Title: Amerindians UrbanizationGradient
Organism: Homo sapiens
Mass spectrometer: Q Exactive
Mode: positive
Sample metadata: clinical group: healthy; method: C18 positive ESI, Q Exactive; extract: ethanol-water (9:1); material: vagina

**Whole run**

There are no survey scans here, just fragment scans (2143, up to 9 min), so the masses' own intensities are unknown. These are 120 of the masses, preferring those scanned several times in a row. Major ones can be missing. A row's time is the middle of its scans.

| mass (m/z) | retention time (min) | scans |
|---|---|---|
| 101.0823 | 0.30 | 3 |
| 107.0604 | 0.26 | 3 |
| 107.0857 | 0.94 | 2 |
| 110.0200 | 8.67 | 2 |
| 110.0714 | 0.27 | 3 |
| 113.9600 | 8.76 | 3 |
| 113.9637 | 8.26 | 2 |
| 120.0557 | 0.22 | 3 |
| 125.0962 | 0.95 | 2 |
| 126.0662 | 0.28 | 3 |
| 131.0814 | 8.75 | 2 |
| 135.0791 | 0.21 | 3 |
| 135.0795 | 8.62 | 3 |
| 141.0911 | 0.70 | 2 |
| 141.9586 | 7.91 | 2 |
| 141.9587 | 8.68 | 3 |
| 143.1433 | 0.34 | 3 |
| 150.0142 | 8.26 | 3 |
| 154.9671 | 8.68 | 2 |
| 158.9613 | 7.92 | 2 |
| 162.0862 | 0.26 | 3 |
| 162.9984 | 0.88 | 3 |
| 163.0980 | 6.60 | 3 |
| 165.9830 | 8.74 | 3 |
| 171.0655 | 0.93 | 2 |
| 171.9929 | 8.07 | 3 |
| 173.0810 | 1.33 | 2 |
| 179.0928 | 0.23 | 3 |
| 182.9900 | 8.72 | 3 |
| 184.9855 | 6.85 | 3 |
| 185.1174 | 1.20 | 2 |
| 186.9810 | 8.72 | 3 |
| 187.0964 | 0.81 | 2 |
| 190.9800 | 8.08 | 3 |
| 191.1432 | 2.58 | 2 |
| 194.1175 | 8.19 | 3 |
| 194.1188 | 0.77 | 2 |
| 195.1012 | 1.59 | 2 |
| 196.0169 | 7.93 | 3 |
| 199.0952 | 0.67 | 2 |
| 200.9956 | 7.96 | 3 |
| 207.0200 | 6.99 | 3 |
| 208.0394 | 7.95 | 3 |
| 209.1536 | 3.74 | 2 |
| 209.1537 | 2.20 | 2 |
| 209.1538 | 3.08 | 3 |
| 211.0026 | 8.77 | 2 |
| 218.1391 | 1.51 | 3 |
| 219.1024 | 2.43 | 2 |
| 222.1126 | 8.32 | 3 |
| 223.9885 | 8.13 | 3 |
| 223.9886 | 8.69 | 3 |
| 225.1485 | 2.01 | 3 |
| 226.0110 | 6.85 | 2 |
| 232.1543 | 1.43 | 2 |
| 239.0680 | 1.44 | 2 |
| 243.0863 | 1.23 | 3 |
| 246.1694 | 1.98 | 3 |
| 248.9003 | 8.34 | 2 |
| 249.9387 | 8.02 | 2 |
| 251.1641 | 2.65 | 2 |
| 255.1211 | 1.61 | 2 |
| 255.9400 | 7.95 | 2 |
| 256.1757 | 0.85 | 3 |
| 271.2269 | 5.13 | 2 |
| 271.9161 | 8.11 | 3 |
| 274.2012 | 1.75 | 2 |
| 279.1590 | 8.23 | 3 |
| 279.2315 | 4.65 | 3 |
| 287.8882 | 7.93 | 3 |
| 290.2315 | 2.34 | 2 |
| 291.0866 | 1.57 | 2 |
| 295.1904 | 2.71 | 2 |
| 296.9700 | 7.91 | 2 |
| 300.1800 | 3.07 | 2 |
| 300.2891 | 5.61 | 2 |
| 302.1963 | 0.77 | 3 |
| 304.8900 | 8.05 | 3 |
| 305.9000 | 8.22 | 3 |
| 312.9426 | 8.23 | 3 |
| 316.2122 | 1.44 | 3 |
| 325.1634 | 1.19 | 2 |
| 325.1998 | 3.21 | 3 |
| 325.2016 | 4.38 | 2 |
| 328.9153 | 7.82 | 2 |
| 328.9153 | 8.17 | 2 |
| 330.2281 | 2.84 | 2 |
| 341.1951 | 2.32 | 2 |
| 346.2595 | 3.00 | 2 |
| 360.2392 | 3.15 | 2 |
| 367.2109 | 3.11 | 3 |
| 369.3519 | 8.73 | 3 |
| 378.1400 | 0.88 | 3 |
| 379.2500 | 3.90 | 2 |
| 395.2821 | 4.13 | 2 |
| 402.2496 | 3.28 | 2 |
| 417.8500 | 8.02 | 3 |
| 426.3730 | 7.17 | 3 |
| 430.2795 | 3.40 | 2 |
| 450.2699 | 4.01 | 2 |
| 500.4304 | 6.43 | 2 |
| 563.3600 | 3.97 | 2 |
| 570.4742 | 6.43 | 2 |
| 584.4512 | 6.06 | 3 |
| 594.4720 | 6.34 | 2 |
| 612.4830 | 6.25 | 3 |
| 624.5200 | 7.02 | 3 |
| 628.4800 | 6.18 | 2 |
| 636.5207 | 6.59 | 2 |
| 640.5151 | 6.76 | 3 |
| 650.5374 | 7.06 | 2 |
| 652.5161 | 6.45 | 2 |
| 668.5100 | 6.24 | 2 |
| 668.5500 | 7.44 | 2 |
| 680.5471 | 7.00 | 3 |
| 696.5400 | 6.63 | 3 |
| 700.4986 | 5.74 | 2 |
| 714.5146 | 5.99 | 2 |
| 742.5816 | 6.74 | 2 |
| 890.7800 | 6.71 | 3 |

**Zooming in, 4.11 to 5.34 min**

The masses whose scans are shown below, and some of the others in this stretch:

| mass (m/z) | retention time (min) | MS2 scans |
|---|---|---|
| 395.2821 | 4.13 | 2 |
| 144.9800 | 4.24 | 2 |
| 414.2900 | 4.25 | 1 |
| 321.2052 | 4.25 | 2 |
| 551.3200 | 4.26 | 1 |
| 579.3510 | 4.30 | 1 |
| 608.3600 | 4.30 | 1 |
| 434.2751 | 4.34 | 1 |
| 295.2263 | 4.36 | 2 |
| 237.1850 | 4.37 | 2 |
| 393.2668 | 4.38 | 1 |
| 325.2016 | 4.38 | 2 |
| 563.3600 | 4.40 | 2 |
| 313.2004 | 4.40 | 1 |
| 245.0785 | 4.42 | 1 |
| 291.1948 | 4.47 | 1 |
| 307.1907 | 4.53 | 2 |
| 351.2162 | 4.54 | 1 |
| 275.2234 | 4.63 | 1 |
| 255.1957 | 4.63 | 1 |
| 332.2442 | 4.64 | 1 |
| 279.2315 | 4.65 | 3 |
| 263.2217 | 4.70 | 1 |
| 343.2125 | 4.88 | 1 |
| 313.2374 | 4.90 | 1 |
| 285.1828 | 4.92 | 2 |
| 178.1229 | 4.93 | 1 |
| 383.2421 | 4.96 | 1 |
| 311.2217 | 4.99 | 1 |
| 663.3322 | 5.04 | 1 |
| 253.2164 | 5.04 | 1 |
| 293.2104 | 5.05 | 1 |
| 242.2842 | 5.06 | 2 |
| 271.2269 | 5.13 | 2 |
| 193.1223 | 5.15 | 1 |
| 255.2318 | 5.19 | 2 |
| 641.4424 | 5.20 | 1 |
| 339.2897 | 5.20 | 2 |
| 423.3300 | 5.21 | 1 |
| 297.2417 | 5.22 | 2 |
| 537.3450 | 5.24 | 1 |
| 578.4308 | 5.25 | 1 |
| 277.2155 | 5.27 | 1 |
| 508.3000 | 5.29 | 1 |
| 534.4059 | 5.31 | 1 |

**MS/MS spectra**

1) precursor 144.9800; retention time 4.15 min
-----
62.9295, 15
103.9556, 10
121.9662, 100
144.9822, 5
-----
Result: Reads as inorganic or metal-containing ion. A better scan would help confirm this. Estimated probability 0.70.

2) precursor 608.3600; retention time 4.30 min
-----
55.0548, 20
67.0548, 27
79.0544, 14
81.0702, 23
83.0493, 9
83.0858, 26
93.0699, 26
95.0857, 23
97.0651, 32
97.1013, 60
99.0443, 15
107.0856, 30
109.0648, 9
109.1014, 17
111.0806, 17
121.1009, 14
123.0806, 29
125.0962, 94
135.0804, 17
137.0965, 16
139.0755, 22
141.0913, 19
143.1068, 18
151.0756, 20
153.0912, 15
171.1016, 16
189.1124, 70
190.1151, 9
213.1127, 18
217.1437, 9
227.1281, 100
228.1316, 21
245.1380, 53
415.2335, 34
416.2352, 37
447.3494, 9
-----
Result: Ion formula probably C29H54NO12+.
Assigned peaks:
- 447.3494: C28H47O4+
- 415.2335: C21H35O8+
- 245.1380: C12H21O5+
- 227.1281: C12H19O4+
- 217.1437: C11H21O4+
- 213.1127: C11H17O4+
- 189.1124: C9H17O4+
- 171.1016: C9H15O3+
- 153.0912: C9H13O2+
- 151.0756: C9H11O2+
- 143.1068: C8H15O2+
- 141.0913: C8H13O2+
- 139.0755: C8H11O2+
- 137.0965: C9H13O+
- 135.0804: C9H11O+
- 111.0806: C7H11O+
- 109.1014: C8H13+
- 109.0648: C7H9O+
- 107.0856: C8H11+
- 99.0443: C5H7O2+
- 97.1013: C7H13+
- 97.0651: C6H9O+
- 95.0857: C7H11+
- 93.0699: C7H9+
- 83.0858: C6H11+
- 83.0493: C5H7O+
- 81.0702: C6H9+
- 79.0544: C6H7+
- 67.0548: C5H7+
- 55.0548: C4H7+

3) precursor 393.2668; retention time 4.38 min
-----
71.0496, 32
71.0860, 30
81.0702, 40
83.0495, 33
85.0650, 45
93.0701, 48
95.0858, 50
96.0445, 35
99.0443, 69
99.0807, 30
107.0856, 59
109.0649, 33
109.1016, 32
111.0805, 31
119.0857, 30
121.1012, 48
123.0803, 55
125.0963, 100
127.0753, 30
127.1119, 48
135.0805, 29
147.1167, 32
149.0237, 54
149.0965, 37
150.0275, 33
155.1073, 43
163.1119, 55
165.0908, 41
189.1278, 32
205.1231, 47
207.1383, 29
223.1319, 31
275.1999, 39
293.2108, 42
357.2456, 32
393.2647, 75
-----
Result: Level 4: C20H41O5S+.
Assigned peaks:
- 393.2647: C20H41O5S+ (precursor)
- 357.2456: C20H37O3S+ loss of 2 H2O
- 293.2108: C18H29O3+
- 275.1999: C18H27O2+
- 207.1383: C13H19O2+
- 205.1231: C13H17O2+
- 189.1278: C13H17O+
- 165.0908: C10H13O2+
- 163.1119: C11H15O+
- 155.1073: C9H15O2+
- 149.0965: C10H13O+
- 147.1167: C11H15+
- 135.0805: C9H11O+
- 127.1119: C8H15O+
- 127.0753: C7H11O2+
- 119.0857: C9H11+
- 111.0805: C7H11O+
- 109.1016: C8H13+
- 109.0649: C7H9O+
- 107.0856: C8H11+
- 99.0807: C6H11O+
- 99.0443: C5H7O2+
- 95.0858: C7H11+
- 93.0701: C7H9+
- 85.0650: C5H9O+
- 83.0495: C5H7O+
- 81.0702: C6H9+
- 71.0860: C5H11+
- 71.0496: C4H7O+

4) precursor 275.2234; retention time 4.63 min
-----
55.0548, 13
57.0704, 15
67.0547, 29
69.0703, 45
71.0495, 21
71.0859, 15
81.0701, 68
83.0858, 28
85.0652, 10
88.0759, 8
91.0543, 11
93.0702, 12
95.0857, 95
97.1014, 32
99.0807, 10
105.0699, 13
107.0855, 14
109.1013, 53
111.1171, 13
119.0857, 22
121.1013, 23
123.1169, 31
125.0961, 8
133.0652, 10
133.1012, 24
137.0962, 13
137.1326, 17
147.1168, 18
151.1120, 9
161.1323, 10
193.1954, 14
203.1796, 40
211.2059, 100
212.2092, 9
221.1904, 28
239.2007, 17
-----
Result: Level 3: related to the [M+H]+ ion of Brassylic acid, O=C(O)CCCCCCCCCCCC(=O)O, with +C2H6 (+30.0470 Da). Ion C15H31O4+, neutral C15H30O4. The formula is firmer than the structure.
Assigned peaks:
- 239.2007: C15H27O2+ loss of 2 H2O
- 221.1904: C15H25O+ loss of 3 H2O
- 211.2059: C14H27O+ loss of CH2O2 + H2O
- 203.1796: C15H23+
- 193.1954: C14H25+
- 161.1323: C12H17+
- 147.1168: C11H15+
- 137.1326: C10H17+
- 123.1169: C9H15+
- 111.1171: C8H15+
- 109.1013: C8H13+
- 107.0855: C8H11+
- 105.0699: C8H9+
- 97.1014: C7H13+
- 95.0857: C7H11+
- 93.0702: C7H9+
- 91.0543: C7H7+
- 85.0652: C5H9O+
- 83.0858: C6H11+
- 81.0701: C6H9+
- 71.0859: C5H11+
- 71.0495: C4H7O+
- 69.0703: C5H9+
- 67.0547: C5H7+
- 57.0704: C4H9+
- 55.0548: C4H7+

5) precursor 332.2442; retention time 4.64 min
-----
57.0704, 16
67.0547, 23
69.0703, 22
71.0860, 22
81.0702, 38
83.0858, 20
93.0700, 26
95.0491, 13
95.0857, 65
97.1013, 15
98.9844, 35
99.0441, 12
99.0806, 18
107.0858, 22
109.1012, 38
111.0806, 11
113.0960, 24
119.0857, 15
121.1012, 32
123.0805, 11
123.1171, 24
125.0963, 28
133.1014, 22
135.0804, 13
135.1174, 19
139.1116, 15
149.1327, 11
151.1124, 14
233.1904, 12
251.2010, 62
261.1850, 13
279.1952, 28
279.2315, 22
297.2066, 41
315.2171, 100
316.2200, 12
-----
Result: Likely formula C17H30O5 ([M+NH4]+, ion C17H34NO5+). Estimated probability 0.98.
Assigned peaks:
- 315.2171: C17H31O5+ loss of NH3
- 297.2066: C17H29O4+ loss of H2O + NH3
- 279.1952: C17H27O3+ loss of 2 H2O + NH3
- 261.1850: C17H25O2+
- 251.2010: C16H27O2+
- 233.1904: C16H25O+
- 151.1124: C10H15O+
- 149.1327: C11H17+
- 139.1116: C9H15O+
- 135.1174: C10H15+
- 135.0804: C9H11O+
- 123.1171: C9H15+
- 119.0857: C9H11+
- 113.0960: C7H13O+
- 111.0806: C7H11O+
- 109.1012: C8H13+
- 107.0858: C8H11+
- 99.0806: C6H11O+
- 99.0441: C5H7O2+
- 97.1013: C7H13+
- 95.0857: C7H11+
- 95.0491: C6H7O+
- 93.0700: C7H9+
- 83.0858: C6H11+
- 81.0702: C6H9+
- 71.0860: C5H11+
- 69.0703: C5H9+
- 67.0547: C5H7+
- 57.0704: C4H9+

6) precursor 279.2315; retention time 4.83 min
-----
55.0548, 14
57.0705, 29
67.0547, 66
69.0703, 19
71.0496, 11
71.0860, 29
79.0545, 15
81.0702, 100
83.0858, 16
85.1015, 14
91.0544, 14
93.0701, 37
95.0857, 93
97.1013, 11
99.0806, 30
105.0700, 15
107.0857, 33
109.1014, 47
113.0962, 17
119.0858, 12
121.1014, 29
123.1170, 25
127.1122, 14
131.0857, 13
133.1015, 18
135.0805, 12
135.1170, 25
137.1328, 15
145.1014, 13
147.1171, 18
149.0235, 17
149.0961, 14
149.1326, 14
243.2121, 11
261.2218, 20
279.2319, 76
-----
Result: Composition C18H31O2+; not identified further. Estimated probability 1.00. Class: Fatty Acyls.
Assigned peaks:
- 279.2319: C18H31O2+ (precursor)
- 261.2218: C18H29O+ loss of H2O
- 243.2121: C18H27+ loss of 2 H2O
- 149.1326: C11H17+
- 149.0961: C10H13O+
- 147.1171: C11H15+
- 145.1014: C11H13+
- 137.1328: C10H17+
- 135.1170: C10H15+
- 135.0805: C9H11O+
- 131.0857: C10H11+
- 127.1122: C8H15O+
- 123.1170: C9H15+
- 119.0858: C9H11+
- 113.0962: C7H13O+
- 109.1014: C8H13+
- 107.0857: C8H11+
- 105.0700: C8H9+
- 99.0806: C6H11O+
- 97.1013: C7H13+
- 95.0857: C7H11+
- 93.0701: C7H9+
- 91.0544: C7H7+
- 85.1015: C6H13+
- 83.0858: C6H11+
- 81.0702: C6H9+
- 79.0545: C6H7+
- 71.0860: C5H11+
- 71.0496: C4H7O+
- 69.0703: C5H9+
- 67.0547: C5H7+
- 57.0705: C4H9+
- 55.0548: C4H7+

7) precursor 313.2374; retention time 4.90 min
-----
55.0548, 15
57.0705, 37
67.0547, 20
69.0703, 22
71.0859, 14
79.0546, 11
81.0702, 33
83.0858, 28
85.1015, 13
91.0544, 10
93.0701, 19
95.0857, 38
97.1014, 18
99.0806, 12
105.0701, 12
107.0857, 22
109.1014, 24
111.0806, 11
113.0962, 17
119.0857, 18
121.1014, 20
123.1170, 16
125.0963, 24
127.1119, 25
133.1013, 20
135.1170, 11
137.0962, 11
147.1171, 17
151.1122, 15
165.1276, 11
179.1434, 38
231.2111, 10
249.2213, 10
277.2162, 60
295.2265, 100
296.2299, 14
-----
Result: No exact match. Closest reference: FA 18:2;O3 ([M+H-H2O]+ 311.2217), shifted by +2.0157 (+H2). That gives C18H33O4+. Probably two more hydrogens (a reduced form); the site is not known. Treat the relationship as a lead only.
Assigned peaks:
- 295.2265: C18H31O3+ loss of H2O
- 277.2162: C18H29O2+ loss of 2 H2O
- 231.2111: C17H27+
- 179.1434: C12H19O+
- 165.1276: C11H17O+
- 151.1122: C10H15O+
- 147.1171: C11H15+
- 137.0962: C9H13O+
- 135.1170: C10H15+
- 127.1119: C8H15O+
- 123.1170: C9H15+
- 119.0857: C9H11+
- 113.0962: C7H13O+
- 111.0806: C7H11O+
- 109.1014: C8H13+
- 107.0857: C8H11+
- 105.0701: C8H9+
- 99.0806: C6H11O+
- 97.1014: C7H13+
- 95.0857: C7H11+
- 93.0701: C7H9+
- 91.0544: C7H7+
- 85.1015: C6H13+
- 83.0858: C6H11+
- 81.0702: C6H9+
- 79.0546: C6H7+
- 71.0859: C5H11+
- 69.0703: C5H9+
- 67.0547: C5H7+
- 57.0705: C4H9+
- 55.0548: C4H7+

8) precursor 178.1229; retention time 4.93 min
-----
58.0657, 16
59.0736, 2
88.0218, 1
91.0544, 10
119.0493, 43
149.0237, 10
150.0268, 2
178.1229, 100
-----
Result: Composition C11H16NO+; not identified further. Estimated probability 1.00.
Structure candidates for C11H16NO [M]+, most likely first:
- 0.30 (3-formylphenyl)methyl-trimethylazanium, C[N+](C)(C)Cc1cccc(C=O)c1
- 0.27 (2-formylphenyl)methyl-trimethylazanium, C[N+](C)(C)Cc1ccccc1C=O
- 0.16 trimethyl(phenacyl)azanium, C[N+](C)(C)CC(=O)c1ccccc1
- 0.04 (4-formylphenyl)methyl-trimethylazanium, C[N+](C)(C)Cc1ccc(C=O)cc1
- 0.23 not listed
Assigned peaks:
- 178.1229: C11H16NO+ (precursor)
- 119.0493: C8H7O+ loss of C3H9N
- 91.0544: C7H7+ loss of C4H9NO
- 58.0657: C3H8N+

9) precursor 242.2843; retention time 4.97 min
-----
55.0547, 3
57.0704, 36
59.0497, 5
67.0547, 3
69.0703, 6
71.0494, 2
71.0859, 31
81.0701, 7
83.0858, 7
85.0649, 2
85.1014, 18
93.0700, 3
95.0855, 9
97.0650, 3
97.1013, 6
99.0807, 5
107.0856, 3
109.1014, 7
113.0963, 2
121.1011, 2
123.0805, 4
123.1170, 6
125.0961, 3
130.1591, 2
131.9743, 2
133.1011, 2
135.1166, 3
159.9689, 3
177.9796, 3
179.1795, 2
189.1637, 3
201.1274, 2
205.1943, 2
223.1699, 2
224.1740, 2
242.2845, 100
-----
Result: Composition C16H36N+; not identified further. Estimated probability 1.00.
Assigned peaks:
- 242.2845: C16H36N+ (precursor)
- 130.1591: C8H20N+
- 97.1013: C7H13+
- 85.1014: C6H13+
- 83.0858: C6H11+
- 71.0859: C5H11+
- 69.0703: C5H9+
- 57.0704: C4H9+
- 55.0547: C4H7+

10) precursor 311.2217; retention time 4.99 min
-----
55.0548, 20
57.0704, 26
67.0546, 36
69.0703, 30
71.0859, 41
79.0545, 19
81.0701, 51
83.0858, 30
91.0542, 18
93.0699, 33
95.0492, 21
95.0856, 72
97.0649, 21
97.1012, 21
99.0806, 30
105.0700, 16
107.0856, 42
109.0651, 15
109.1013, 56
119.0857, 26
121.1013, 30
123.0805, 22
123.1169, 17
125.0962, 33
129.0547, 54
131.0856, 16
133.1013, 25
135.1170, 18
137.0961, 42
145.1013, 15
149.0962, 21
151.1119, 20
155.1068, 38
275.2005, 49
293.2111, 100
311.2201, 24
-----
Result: Composition C18H31O4+; not identified further. Estimated probability 1.00.
Assigned peaks:
- 311.2201: C18H31O4+ (precursor)
- 293.2111: C18H29O3+ loss of H2O
- 275.2005: C18H27O2+ loss of 2 H2O
- 155.1068: C9H15O2+
- 151.1119: C10H15O+
- 149.0962: C10H13O+
- 145.1013: C11H13+
- 137.0961: C9H13O+
- 135.1170: C10H15+
- 131.0856: C10H11+
- 129.0547: C6H9O3+
- 123.1169: C9H15+
- 119.0857: C9H11+
- 109.1013: C8H13+
- 109.0651: C7H9O+
- 107.0856: C8H11+
- 105.0700: C8H9+
- 99.0806: C6H11O+
- 97.1012: C7H13+
- 97.0649: C6H9O+
- 95.0856: C7H11+
- 95.0492: C6H7O+
- 93.0699: C7H9+
- 91.0542: C7H7+
- 83.0858: C6H11+
- 81.0701: C6H9+
- 79.0545: C6H7+
- 71.0859: C5H11+
- 69.0703: C5H9+
- 67.0546: C5H7+
- 57.0704: C4H9+
- 55.0548: C4H7+

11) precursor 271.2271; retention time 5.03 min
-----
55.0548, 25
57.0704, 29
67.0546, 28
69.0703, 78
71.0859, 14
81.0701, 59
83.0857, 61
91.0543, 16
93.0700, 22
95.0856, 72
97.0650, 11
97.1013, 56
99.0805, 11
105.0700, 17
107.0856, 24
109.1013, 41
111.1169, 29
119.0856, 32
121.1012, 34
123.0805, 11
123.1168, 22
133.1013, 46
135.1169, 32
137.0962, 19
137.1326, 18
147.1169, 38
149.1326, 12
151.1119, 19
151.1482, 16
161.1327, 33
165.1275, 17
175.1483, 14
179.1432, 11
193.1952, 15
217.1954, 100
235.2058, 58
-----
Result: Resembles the [M+H]+ spectrum of 16-hydroxypalmitic acid (O=C(O)CCCCCCCCCCCCCCCO, m/z 273.2424); the precursor differs by -H2. Likely C16H30O3, observed as [M+H]+. Reads as two fewer hydrogens (one more ring or double bond). The link is tentative.
Assigned peaks:
- 235.2058: C16H27O+ loss of 2 H2O
- 217.1954: C16H25+ loss of 3 H2O
- 193.1952: C14H25+ loss of C2H6O3
- 175.1483: C13H19+
- 149.1326: C11H17+
- 147.1169: C11H15+
- 137.1326: C10H17+
- 137.0962: C9H13O+
- 135.1169: C10H15+
- 123.1168: C9H15+
- 119.0856: C9H11+
- 111.1169: C8H15+
- 109.1013: C8H13+
- 107.0856: C8H11+
- 105.0700: C8H9+
- 99.0805: C6H11O+
- 97.1013: C7H13+
- 97.0650: C6H9O+
- 95.0856: C7H11+
- 93.0700: C7H9+
- 91.0543: C7H7+
- 83.0857: C6H11+
- 81.0701: C6H9+
- 71.0859: C5H11+
- 69.0703: C5H9+
- 67.0546: C5H7+
- 57.0704: C4H9+
- 55.0548: C4H7+

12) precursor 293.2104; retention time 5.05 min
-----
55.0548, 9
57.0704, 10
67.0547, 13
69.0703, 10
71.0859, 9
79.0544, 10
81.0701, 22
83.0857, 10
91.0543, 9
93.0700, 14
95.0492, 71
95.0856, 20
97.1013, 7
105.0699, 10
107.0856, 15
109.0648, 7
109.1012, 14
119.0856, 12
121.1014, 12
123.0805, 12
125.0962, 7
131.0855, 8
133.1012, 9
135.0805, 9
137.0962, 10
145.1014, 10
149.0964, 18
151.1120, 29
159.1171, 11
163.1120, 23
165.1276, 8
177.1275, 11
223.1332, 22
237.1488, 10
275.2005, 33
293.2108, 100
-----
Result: Composition C18H29O3+; not identified further. Estimated probability 1.00.
Assigned peaks:
- 293.2108: C18H29O3+ (precursor)
- 275.2005: C18H27O2+ loss of H2O
- 237.1488: C14H21O3+ loss of C4H8
- 223.1332: C13H19O3+ loss of C5H10
- 177.1275: C12H17O+
- 165.1276: C11H17O+
- 163.1120: C11H15O+
- 159.1171: C12H15+
- 151.1120: C10H15O+
- 149.0964: C10H13O+
- 145.1014: C11H13+
- 137.0962: C9H13O+
- 135.0805: C9H11O+
- 131.0855: C10H11+
- 119.0856: C9H11+
- 109.1012: C8H13+
- 109.0648: C7H9O+
- 107.0856: C8H11+
- 105.0699: C8H9+
- 97.1013: C7H13+
- 95.0856: C7H11+
- 95.0492: C6H7O+
- 93.0700: C7H9+
- 91.0543: C7H7+
- 83.0857: C6H11+
- 81.0701: C6H9+
- 79.0544: C6H7+
- 71.0859: C5H11+
- 69.0703: C5H9+
- 67.0547: C5H7+
- 57.0704: C4H9+
- 55.0548: C4H7+

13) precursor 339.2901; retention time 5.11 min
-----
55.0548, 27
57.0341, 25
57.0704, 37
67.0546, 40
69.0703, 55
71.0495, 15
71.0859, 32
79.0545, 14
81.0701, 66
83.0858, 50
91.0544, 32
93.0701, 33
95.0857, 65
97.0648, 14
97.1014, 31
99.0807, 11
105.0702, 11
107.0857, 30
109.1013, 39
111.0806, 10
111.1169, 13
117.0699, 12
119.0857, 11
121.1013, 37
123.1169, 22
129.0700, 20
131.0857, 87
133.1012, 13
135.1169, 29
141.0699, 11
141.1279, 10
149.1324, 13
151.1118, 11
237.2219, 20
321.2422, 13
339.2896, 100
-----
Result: Composition C21H39O3+; not identified further. Possibly formed in the source. Estimated probability 1.00.
Assigned peaks:
- 339.2896: C21H39O3+ (precursor)
- 237.2219: C16H29O+
- 151.1118: C10H15O+
- 149.1324: C11H17+
- 141.1279: C9H17O+
- 135.1169: C10H15+
- 131.0857: C10H11+
- 129.0700: C10H9+
- 123.1169: C9H15+
- 119.0857: C9H11+
- 117.0699: C9H9+
- 111.1169: C8H15+
- 111.0806: C7H11O+
- 109.1013: C8H13+
- 107.0857: C8H11+
- 105.0702: C8H9+
- 99.0807: C6H11O+
- 97.1014: C7H13+
- 97.0648: C6H9O+
- 95.0857: C7H11+
- 93.0701: C7H9+
- 91.0544: C7H7+
- 83.0858: C6H11+
- 81.0701: C6H9+
- 79.0545: C6H7+
- 71.0859: C5H11+
- 71.0495: C4H7O+
- 69.0703: C5H9+
- 67.0546: C5H7+
- 57.0704: C4H9+
- 57.0341: C3H5O+
- 55.0548: C4H7+

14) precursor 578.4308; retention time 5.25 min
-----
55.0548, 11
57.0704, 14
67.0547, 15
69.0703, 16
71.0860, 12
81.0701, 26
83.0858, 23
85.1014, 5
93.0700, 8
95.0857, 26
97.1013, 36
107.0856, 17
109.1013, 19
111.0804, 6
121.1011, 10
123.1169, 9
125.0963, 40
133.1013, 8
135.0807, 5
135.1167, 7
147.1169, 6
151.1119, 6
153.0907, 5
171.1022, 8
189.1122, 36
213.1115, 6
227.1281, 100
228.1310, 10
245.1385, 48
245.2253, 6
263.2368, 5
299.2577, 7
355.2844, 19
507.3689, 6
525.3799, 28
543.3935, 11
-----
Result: Likely formula C30H56O9 ([M+NH4]+, ion C30H60NO9+). Estimated probability 1.00. Class: Fatty Acyls.
Assigned peaks:
- 525.3799: C30H53O7+ loss of 2 H2O + NH3
- 507.3689: C30H51O6+
- 355.2844: C21H39O4+
- 299.2577: C18H35O3+
- 263.2368: C18H31O+
- 245.2253: C18H29+
- 245.1385: C12H21O5+
- 227.1281: C12H19O4+
- 213.1115: C11H17O4+
- 189.1122: C9H17O4+
- 171.1022: C9H15O3+
- 153.0907: C9H13O2+
- 151.1119: C10H15O+
- 147.1169: C11H15+
- 135.1167: C10H15+
- 135.0807: C9H11O+
- 123.1169: C9H15+
- 111.0804: C7H11O+
- 109.1013: C8H13+
- 107.0856: C8H11+
- 97.1013: C7H13+
- 95.0857: C7H11+
- 93.0700: C7H9+
- 85.1014: C6H13+
- 83.0858: C6H11+
- 81.0701: C6H9+
- 71.0860: C5H11+
- 69.0703: C5H9+
- 67.0547: C5H7+
- 57.0704: C4H9+
- 55.0548: C4H7+

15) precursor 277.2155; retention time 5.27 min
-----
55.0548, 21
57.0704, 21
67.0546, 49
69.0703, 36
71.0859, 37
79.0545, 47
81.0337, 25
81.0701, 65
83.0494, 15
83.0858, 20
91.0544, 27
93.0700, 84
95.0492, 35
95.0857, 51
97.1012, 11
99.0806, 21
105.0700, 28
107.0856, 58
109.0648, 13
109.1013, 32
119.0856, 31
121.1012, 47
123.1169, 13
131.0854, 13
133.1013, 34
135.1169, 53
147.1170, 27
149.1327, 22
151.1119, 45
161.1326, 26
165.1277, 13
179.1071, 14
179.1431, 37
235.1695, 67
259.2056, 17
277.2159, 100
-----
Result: Composition C16H30NaO2+; not identified further. This ion alone may not settle the call. Estimated probability 0.96.
Assigned peaks:
- 277.2159: C16H30NaO2+ (precursor)
- 179.1431: C12H19O+
- 165.1277: C11H17O+
- 151.1119: C10H15O+
- 149.1327: C11H17+
- 147.1170: C11H15+
- 135.1169: C10H15+
- 123.1169: C9H15+
- 119.0856: C9H11+
- 109.1013: C8H13+
- 109.0648: C7H9O+
- 107.0856: C8H11+
- 105.0700: C8H9+
- 99.0806: C6H11O+
- 97.1012: C7H13+
- 95.0857: C7H11+
- 95.0492: C6H7O+
- 93.0700: C7H9+
- 91.0544: C7H7+
- 83.0858: C6H11+
- 83.0494: C5H7O+
- 81.0701: C6H9+
- 81.0337: C5H5O+
- 79.0545: C6H7+
- 71.0859: C5H11+
- 69.0703: C5H9+
- 67.0546: C5H7+
- 57.0704: C4H9+
- 55.0548: C4H7+

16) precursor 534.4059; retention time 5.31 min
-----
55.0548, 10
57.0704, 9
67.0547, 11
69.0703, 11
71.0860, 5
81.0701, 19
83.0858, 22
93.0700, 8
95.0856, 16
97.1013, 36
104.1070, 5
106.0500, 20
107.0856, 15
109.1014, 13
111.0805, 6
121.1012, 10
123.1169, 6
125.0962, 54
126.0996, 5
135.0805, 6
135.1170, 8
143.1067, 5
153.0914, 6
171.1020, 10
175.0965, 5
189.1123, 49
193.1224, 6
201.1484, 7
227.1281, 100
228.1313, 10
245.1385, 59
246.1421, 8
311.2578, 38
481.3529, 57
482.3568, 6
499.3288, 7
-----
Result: Fragments with one fitting formula: 135.1170 C10H15+, 123.1169 C9H15+, 109.1014 C8H13+, 107.0856 C8H11+, 106.0500 C3H8NO3+, 104.1070 C5H14NO+, 97.1013 C7H13+, 95.0856 C7H11+, 93.0700 C7H9+, 83.0858 C6H11+, 81.0701 C6H9+, 71.0860 C5H11+, 69.0703 C5H9+, 67.0547 C5H7+, 57.0704 C4H9+, 55.0548 C4H7+.

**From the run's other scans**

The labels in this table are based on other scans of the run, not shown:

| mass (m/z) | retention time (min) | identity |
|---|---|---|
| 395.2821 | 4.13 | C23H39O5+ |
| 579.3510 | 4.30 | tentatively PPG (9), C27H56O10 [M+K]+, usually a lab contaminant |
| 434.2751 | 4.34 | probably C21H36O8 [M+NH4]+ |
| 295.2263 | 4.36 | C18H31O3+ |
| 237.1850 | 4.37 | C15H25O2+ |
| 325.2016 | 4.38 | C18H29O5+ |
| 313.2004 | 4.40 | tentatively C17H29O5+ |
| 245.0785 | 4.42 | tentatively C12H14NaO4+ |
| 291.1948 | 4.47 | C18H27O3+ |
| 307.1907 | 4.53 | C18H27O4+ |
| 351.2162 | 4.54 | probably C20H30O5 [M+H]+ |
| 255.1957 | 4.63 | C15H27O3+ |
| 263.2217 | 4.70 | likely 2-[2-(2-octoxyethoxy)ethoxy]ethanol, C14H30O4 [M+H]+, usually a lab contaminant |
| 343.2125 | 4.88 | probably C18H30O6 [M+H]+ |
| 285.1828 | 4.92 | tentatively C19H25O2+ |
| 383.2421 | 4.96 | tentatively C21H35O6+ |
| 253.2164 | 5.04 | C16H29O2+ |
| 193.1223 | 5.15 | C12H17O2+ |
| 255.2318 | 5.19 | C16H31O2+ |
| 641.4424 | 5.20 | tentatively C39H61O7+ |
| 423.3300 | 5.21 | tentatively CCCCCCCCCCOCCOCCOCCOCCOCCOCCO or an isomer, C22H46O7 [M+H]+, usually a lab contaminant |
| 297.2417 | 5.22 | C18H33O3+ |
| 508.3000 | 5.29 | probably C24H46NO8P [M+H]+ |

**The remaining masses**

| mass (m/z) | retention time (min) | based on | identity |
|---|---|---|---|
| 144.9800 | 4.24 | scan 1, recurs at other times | probably an inorganic or metal-containing ion (perhaps background, or a peak's tail) |
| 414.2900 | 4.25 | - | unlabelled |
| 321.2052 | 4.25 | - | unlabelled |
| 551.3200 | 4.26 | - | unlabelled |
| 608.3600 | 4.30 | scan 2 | tentatively C29H54NO12+ |
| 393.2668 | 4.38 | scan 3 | C20H41O5S+ |
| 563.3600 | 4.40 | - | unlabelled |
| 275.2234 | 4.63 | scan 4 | probably C15H30O4 [M+H]+ |
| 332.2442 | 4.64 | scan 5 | probably C17H30O5 [M+NH4]+ |
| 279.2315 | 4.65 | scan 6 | C18H31O2+ |
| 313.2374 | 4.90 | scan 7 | C18H33O4+ |
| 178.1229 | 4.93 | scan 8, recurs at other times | C11H16NO+ (perhaps background, or a peak's tail) |
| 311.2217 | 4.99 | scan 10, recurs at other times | C18H31O4+ (perhaps background, or a peak's tail) |
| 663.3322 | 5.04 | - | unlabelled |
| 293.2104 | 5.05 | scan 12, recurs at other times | C18H29O3+ (perhaps background, or a peak's tail) |
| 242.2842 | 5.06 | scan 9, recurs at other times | C16H36N+ (perhaps background, or a peak's tail) |
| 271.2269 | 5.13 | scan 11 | probably C16H30O3 [M+H]+ |
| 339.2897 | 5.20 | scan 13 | C21H39O3+ |
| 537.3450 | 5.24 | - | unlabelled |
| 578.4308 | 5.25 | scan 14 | probably C30H56O9 [M+NH4]+ |
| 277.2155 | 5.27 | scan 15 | probably C16H30NaO2+ |
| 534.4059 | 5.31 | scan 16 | unlabelled |